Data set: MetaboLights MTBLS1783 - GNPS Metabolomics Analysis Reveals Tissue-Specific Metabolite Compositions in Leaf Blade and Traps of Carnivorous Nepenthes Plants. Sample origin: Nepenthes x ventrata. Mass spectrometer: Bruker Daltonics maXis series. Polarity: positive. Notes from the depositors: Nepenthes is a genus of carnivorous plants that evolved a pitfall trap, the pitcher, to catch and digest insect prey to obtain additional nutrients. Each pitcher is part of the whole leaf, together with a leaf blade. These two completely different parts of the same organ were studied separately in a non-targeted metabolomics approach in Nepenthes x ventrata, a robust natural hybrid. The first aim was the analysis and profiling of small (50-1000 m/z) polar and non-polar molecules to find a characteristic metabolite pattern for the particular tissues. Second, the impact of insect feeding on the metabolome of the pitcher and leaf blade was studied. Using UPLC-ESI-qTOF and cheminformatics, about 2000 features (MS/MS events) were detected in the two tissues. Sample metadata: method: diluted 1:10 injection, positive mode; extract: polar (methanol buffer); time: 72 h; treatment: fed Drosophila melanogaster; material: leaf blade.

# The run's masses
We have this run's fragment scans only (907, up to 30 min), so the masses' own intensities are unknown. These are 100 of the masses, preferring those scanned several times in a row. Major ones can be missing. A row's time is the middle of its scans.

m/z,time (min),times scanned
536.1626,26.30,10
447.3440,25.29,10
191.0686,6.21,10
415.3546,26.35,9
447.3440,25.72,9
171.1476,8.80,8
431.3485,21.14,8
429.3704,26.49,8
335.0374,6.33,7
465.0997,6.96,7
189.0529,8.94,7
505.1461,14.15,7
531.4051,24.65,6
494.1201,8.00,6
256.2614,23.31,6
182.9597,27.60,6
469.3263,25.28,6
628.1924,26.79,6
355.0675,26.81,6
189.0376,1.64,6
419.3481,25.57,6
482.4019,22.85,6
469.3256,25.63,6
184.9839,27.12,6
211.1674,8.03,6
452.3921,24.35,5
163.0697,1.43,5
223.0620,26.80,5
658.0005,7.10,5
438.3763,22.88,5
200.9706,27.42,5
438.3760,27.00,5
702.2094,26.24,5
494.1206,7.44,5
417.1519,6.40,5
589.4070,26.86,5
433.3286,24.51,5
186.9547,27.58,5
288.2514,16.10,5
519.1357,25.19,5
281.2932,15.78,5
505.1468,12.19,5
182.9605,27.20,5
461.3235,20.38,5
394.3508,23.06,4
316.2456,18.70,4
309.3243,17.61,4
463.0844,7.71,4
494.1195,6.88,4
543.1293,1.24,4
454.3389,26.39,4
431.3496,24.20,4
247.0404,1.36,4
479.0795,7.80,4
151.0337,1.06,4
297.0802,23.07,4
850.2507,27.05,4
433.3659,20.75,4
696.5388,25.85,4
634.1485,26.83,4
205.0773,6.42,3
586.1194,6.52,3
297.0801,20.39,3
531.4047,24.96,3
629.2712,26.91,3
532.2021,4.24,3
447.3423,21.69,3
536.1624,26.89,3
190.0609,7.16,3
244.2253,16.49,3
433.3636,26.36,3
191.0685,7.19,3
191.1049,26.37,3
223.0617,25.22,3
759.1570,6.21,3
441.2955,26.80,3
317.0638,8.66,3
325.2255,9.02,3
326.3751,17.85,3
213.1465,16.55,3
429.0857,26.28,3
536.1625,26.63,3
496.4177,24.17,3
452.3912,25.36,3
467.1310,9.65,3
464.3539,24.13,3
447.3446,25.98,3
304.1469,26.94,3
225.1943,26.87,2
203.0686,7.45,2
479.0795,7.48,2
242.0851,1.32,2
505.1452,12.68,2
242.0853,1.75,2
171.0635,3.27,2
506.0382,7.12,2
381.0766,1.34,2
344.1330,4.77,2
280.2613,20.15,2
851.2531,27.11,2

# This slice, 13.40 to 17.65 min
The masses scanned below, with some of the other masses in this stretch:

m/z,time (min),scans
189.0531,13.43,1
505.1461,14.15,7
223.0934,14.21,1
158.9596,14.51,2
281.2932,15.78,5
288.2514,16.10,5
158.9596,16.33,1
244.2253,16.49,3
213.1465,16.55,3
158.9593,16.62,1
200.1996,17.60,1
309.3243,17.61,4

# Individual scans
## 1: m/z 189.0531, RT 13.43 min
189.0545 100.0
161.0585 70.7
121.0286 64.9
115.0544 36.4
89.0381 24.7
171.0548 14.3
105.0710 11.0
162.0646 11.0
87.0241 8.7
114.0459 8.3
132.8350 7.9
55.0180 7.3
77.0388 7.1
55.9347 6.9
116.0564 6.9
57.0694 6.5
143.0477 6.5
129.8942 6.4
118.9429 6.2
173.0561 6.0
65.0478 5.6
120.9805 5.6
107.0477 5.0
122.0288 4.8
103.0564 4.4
Ion formula C11H9O3+; adduct and structure open. Estimated probability 1.00. Likely class: Naphthalenes.
Fragment ions: m/z 189.0545 precursor; m/z 161.0585 C10H9O2+ (CO lost); m/z 121.0286 C7H5O2+ (C4H4O lost); m/z 115.0544 C9H7+ (C2H2O3 lost); m/z 114.0459 C9H6+•; m/z 105.0710 C8H9+ (C3O3 lost); m/z 89.0381 C7H5+; m/z 77.0388 C6H5+; m/z 55.0180 C3H3O+

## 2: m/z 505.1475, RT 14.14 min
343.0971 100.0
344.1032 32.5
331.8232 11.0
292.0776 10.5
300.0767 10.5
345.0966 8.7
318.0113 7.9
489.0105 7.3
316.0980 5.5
Likely formula C23H24N2O11 ([M+H]+, ion C23H25N2O11+). Estimated probability 0.77.
Structure candidates for C23H24N2O11 [M+H]+, most likely first: O=C(O)c1cc(C=CN2CCc3cc(OC4OC(CO)C(O)C(O)C4O)c(O)cc32)cc(C(=O)O)n1, p=11%; O=C(O)c1cc(C=CN2c3cc(O)c(OC4OC(CO)C(O)C(O)C4O)cc3CC2C(=O)O)ccn1, p=10%; none of these, p=79%
Fragment ions: m/z 345.0966 C18H17O7+; m/z 318.0113 C10H8NO11+; m/z 316.0980 C20H14NO3+; m/z 300.0767 C20H12O3+•

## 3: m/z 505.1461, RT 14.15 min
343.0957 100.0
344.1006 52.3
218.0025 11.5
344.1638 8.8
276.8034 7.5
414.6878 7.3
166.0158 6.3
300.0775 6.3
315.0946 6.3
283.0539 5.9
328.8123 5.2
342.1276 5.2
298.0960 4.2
Likely formula C23H24N2O11 ([M+H]+, ion C23H25N2O11+). This scan alone may not settle the call. Estimated probability 0.77.
Structure candidates for C23H24N2O11 [M+H]+, most likely first: O=C(O)c1cc(C=CN2CCc3cc(OC4OC(CO)C(O)C(O)C4O)c(O)cc32)cc(C(=O)O)n1, p=9%; O=C(O)c1cc(C=CN2c3cc(O)c(OC4OC(CO)C(O)C(O)C4O)cc3CC2C(=O)O)ccn1, p=8%; none of these, p=83%
Fragment ions: m/z 344.1006 C17H16N2O6+•

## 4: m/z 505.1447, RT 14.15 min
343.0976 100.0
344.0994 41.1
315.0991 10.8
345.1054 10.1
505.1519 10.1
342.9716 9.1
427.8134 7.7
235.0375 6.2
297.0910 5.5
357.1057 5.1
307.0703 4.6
Ion formula C23H25N2O11+; adduct and structure open. This scan alone may not settle the call.

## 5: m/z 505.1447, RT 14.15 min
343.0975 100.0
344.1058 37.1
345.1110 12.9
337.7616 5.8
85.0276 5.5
Ion formula C23H25N2O11+; adduct and structure open. This scan alone may not settle the call.

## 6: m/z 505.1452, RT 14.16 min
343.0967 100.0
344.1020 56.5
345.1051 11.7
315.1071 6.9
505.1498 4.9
Likely formula C23H24N2O11 ([M+H]+, ion C23H25N2O11+). This scan alone may not settle the call. Estimated probability 0.77.
Structure candidates for C23H24N2O11 [M+H]+, most likely first: O=C(O)c1cc(C=CN2CCc3cc(OC4OC(CO)C(O)C(O)C4O)c(O)cc32)cc(C(=O)O)n1, p=9%; O=C(O)c1cc(C=CN2c3cc(O)c(OC4OC(CO)C(O)C(O)C4O)cc3CC2C(=O)O)ccn1, p=8%; none of these, p=83%
Fragment ions: m/z 505.1498 precursor; m/z 315.1071 C14H19O8+

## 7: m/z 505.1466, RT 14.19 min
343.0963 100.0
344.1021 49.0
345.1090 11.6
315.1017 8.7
Tentative composition C23H25N2O11+. This scan alone may not settle the call. Estimated probability 0.83.
Structure candidates for C23H24N2O11 [M+H]+, most likely first: O=C(O)c1cc(C=CN2CCc3cc(OC4OC(CO)C(O)C(O)C4O)c(O)cc32)cc(C(=O)O)n1, p=8%; O=C(O)c1cc(C=CN2c3cc(O)c(OC4OC(CO)C(O)C(O)C4O)cc3CC2C(=O)O)ccn1, p=7%; none of these, p=85%
Fragment ions: m/z 345.1090 C17H17N2O6+

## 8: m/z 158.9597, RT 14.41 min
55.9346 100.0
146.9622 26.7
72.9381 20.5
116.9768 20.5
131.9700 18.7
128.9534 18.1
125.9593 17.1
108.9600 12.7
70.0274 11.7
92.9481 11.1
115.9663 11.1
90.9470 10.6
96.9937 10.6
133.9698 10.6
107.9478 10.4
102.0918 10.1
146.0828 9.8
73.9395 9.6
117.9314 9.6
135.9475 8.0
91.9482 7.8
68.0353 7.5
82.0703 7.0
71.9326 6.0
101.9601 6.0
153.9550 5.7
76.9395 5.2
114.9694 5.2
Reads as inorganic or metal-containing ion. Estimated probability 0.80.

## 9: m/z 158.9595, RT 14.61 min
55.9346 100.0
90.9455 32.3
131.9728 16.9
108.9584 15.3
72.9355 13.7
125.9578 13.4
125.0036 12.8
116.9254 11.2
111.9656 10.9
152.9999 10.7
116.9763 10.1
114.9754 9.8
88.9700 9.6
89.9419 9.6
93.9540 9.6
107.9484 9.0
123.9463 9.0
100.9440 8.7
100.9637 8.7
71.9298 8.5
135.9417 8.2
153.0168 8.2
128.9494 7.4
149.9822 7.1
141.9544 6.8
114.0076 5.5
Reads as inorganic or metal-containing ion. Estimated probability 0.80.

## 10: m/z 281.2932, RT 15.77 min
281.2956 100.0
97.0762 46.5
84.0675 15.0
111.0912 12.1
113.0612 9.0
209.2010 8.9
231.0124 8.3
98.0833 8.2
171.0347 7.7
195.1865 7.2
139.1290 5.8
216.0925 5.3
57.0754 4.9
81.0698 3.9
Likely formula C18H36N2 ([M+H]+, ion C18H37N2+). This scan alone may not settle the call. Estimated probability 0.92.
Structure candidates for C18H36N2 [M+H]+, most likely first: 2-pentadecyl-4,5-dihydro-1H-imidazole, CCCCCCCCCCCCCCCC1=NCCN1, p=43%; none of these, p=57%
Fragment ions: m/z 281.2956 precursor; m/z 209.2010 C13H25N2+ (C5H12 lost); m/z 195.1865 C12H23N2+ (C6H14 lost); m/z 111.0912 C6H11N2+; m/z 97.0762 C5H9N2+; m/z 81.0698 C6H9+

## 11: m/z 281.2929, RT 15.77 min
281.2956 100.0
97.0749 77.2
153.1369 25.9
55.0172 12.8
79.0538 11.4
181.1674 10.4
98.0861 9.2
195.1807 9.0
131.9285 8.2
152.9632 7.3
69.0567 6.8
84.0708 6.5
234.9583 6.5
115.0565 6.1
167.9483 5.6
Likely formula C18H36N2 ([M+H]+, ion C18H37N2+). This scan alone may not settle the call. Estimated probability 0.92.
Structure candidates for C18H36N2 [M+H]+, most likely first: 2-pentadecyl-4,5-dihydro-1H-imidazole, CCCCCCCCCCCCCCCC1=NCCN1, p=43%; none of these, p=57%
Fragment ions: m/z 281.2956 precursor; m/z 97.0749 C5H9N2+; m/z 79.0538 C6H7+

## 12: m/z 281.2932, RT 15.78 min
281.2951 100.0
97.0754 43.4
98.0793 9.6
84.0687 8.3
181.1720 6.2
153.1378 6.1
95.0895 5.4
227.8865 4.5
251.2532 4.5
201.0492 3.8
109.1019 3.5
Likely formula C18H36N2 ([M+H]+, ion C18H37N2+). This scan alone may not settle the call. Estimated probability 0.92.
Structure candidates for C18H36N2 [M+H]+, most likely first: 2-pentadecyl-4,5-dihydro-1H-imidazole, CCCCCCCCCCCCCCCC1=NCCN1, p=43%; none of these, p=57%
Fragment ions: m/z 281.2951 precursor; m/z 153.1378 C9H17N2+; m/z 109.1019 C8H13+; m/z 97.0754 C5H9N2+

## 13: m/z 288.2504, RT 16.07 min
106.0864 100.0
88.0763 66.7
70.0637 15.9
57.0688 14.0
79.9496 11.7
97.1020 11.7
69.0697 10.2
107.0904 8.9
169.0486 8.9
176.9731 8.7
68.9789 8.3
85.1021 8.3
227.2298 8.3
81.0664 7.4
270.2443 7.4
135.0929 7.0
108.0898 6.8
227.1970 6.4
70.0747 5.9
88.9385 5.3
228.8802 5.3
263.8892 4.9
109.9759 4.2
[M+H]+ of C16H33NO3; a weak lead is Lauryl diethanolamide, CCCCCCCCCCCC(=O)N(CCO)CCO or something close to it. Estimated probability 0.60. Likely class: Fatty Acyls. This scan alone may not settle the call.
Fragment ions: m/z 270.2443 C16H32NO2+ (H2O lost); m/z 106.0864 C4H12NO2+; m/z 97.1020 C7H13+; m/z 88.0763 C4H10NO+; m/z 85.1021 C6H13+; m/z 69.0697 C5H9+; m/z 57.0688 C4H9+

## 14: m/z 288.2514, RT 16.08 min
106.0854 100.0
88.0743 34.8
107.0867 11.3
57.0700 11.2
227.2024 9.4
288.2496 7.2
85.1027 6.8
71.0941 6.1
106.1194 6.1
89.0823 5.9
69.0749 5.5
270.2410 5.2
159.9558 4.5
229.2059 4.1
[M+H]+ of C16H33NO3; a weak lead is Lauryl diethanolamide, CCCCCCCCCCCC(=O)N(CCO)CCO or something close to it. Estimated probability 0.62. Likely class: Fatty Acyls. This scan alone may not settle the call.
Fragment ions: m/z 270.2410 C16H32NO2+ (H2O lost); m/z 227.2024 C14H27O2+ (C2H7NO lost); m/z 106.0854 C4H12NO2+; m/z 57.0700 C4H9+

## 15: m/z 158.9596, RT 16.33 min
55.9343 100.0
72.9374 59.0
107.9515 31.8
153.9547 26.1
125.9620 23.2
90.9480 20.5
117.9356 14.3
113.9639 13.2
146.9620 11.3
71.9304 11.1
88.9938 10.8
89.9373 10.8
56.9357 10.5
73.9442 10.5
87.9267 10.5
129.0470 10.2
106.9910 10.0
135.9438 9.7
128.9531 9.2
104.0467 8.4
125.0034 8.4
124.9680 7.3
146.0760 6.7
Reads as inorganic or metal-containing ion. Estimated probability 0.80.

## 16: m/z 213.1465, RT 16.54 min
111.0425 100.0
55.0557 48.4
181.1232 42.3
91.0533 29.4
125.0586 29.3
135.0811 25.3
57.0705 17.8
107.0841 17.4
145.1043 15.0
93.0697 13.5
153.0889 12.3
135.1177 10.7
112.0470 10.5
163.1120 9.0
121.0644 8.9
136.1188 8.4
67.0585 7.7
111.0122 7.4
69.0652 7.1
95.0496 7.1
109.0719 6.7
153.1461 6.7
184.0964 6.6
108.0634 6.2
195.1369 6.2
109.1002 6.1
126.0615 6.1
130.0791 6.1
Ion formula C12H21O3+; adduct and structure open. This scan alone may not settle the call.

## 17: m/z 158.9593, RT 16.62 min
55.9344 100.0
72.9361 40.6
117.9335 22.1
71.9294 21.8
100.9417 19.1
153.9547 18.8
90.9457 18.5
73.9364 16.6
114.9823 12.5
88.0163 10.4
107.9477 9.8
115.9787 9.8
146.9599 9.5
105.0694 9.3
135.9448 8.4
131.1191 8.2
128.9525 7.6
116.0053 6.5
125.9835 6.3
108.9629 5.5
Reads as inorganic or metal-containing ion. Estimated probability 0.80.

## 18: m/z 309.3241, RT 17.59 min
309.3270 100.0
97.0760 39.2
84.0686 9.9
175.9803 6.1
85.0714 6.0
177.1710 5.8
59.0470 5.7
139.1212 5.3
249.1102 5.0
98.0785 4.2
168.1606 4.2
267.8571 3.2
[M+H]+ of C20H40N2; a weak lead is 2-heptadecyl-4,5-dihydro-1H-imidazole, CCCCCCCCCCCCCCCCCC1=NCCN1 or something close to it. Estimated probability 0.66.
Fragment ions: m/z 309.3270 precursor; m/z 97.0760 C5H9N2+

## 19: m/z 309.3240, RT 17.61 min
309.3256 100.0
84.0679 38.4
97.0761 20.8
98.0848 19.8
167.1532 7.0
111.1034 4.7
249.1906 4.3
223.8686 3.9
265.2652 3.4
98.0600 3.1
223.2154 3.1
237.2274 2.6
[M+H]+ of C20H40N2; a weak lead is 2-heptadecyl-4,5-dihydro-1H-imidazole, CCCCCCCCCCCCCCCCCC1=NCCN1 or something close to it. Estimated probability 0.63.
Fragment ions: m/z 309.3256 precursor; m/z 265.2652 C17H33N2+ (C3H8 lost); m/z 223.2154 C14H27N2+ (C6H14 lost); m/z 167.1532 C10H19N2+; m/z 97.0761 C5H9N2+

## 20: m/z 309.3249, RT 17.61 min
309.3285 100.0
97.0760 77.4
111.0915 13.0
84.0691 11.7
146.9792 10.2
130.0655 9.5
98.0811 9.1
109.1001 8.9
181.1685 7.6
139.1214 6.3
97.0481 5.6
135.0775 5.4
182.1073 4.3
[M+H]+ of C20H40N2; a weak lead is 2-heptadecyl-4,5-dihydro-1H-imidazole, CCCCCCCCCCCCCCCCCC1=NCCN1 or something close to it. Estimated probability 0.64.
Fragment ions: m/z 309.3285 precursor; m/z 111.0915 C6H11N2+; m/z 109.1001 C8H13+; m/z 97.0760 C5H9N2+

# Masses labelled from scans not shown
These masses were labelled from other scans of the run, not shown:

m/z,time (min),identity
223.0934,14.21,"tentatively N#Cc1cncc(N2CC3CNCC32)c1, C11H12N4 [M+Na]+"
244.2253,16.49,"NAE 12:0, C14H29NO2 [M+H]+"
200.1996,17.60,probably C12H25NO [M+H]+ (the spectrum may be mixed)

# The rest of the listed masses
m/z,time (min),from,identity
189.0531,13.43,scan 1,C11H9O3+
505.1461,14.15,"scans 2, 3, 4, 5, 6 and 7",probably C23H24N2O11 [M+H]+
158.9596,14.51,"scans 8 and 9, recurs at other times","probably an inorganic or metal-containing ion (perhaps background, or a peak's tail)"
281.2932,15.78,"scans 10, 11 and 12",probably C18H36N2 [M+H]+
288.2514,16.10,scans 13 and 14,"tentatively Lauryl diethanolamide or an isomer, C16H33NO3 [M+H]+, usually a lab contaminant"
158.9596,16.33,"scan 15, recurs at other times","probably an inorganic or metal-containing ion (perhaps background, or a peak's tail)"
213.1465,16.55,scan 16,probably C12H21O3+
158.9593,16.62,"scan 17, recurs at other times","probably an inorganic or metal-containing ion (perhaps background, or a peak's tail)"
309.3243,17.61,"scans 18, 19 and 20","tentatively 2-heptadecyl-4,5-dihydro-1H-imidazole or an isomer, C20H40N2 [M+H]+, usually a lab contaminant"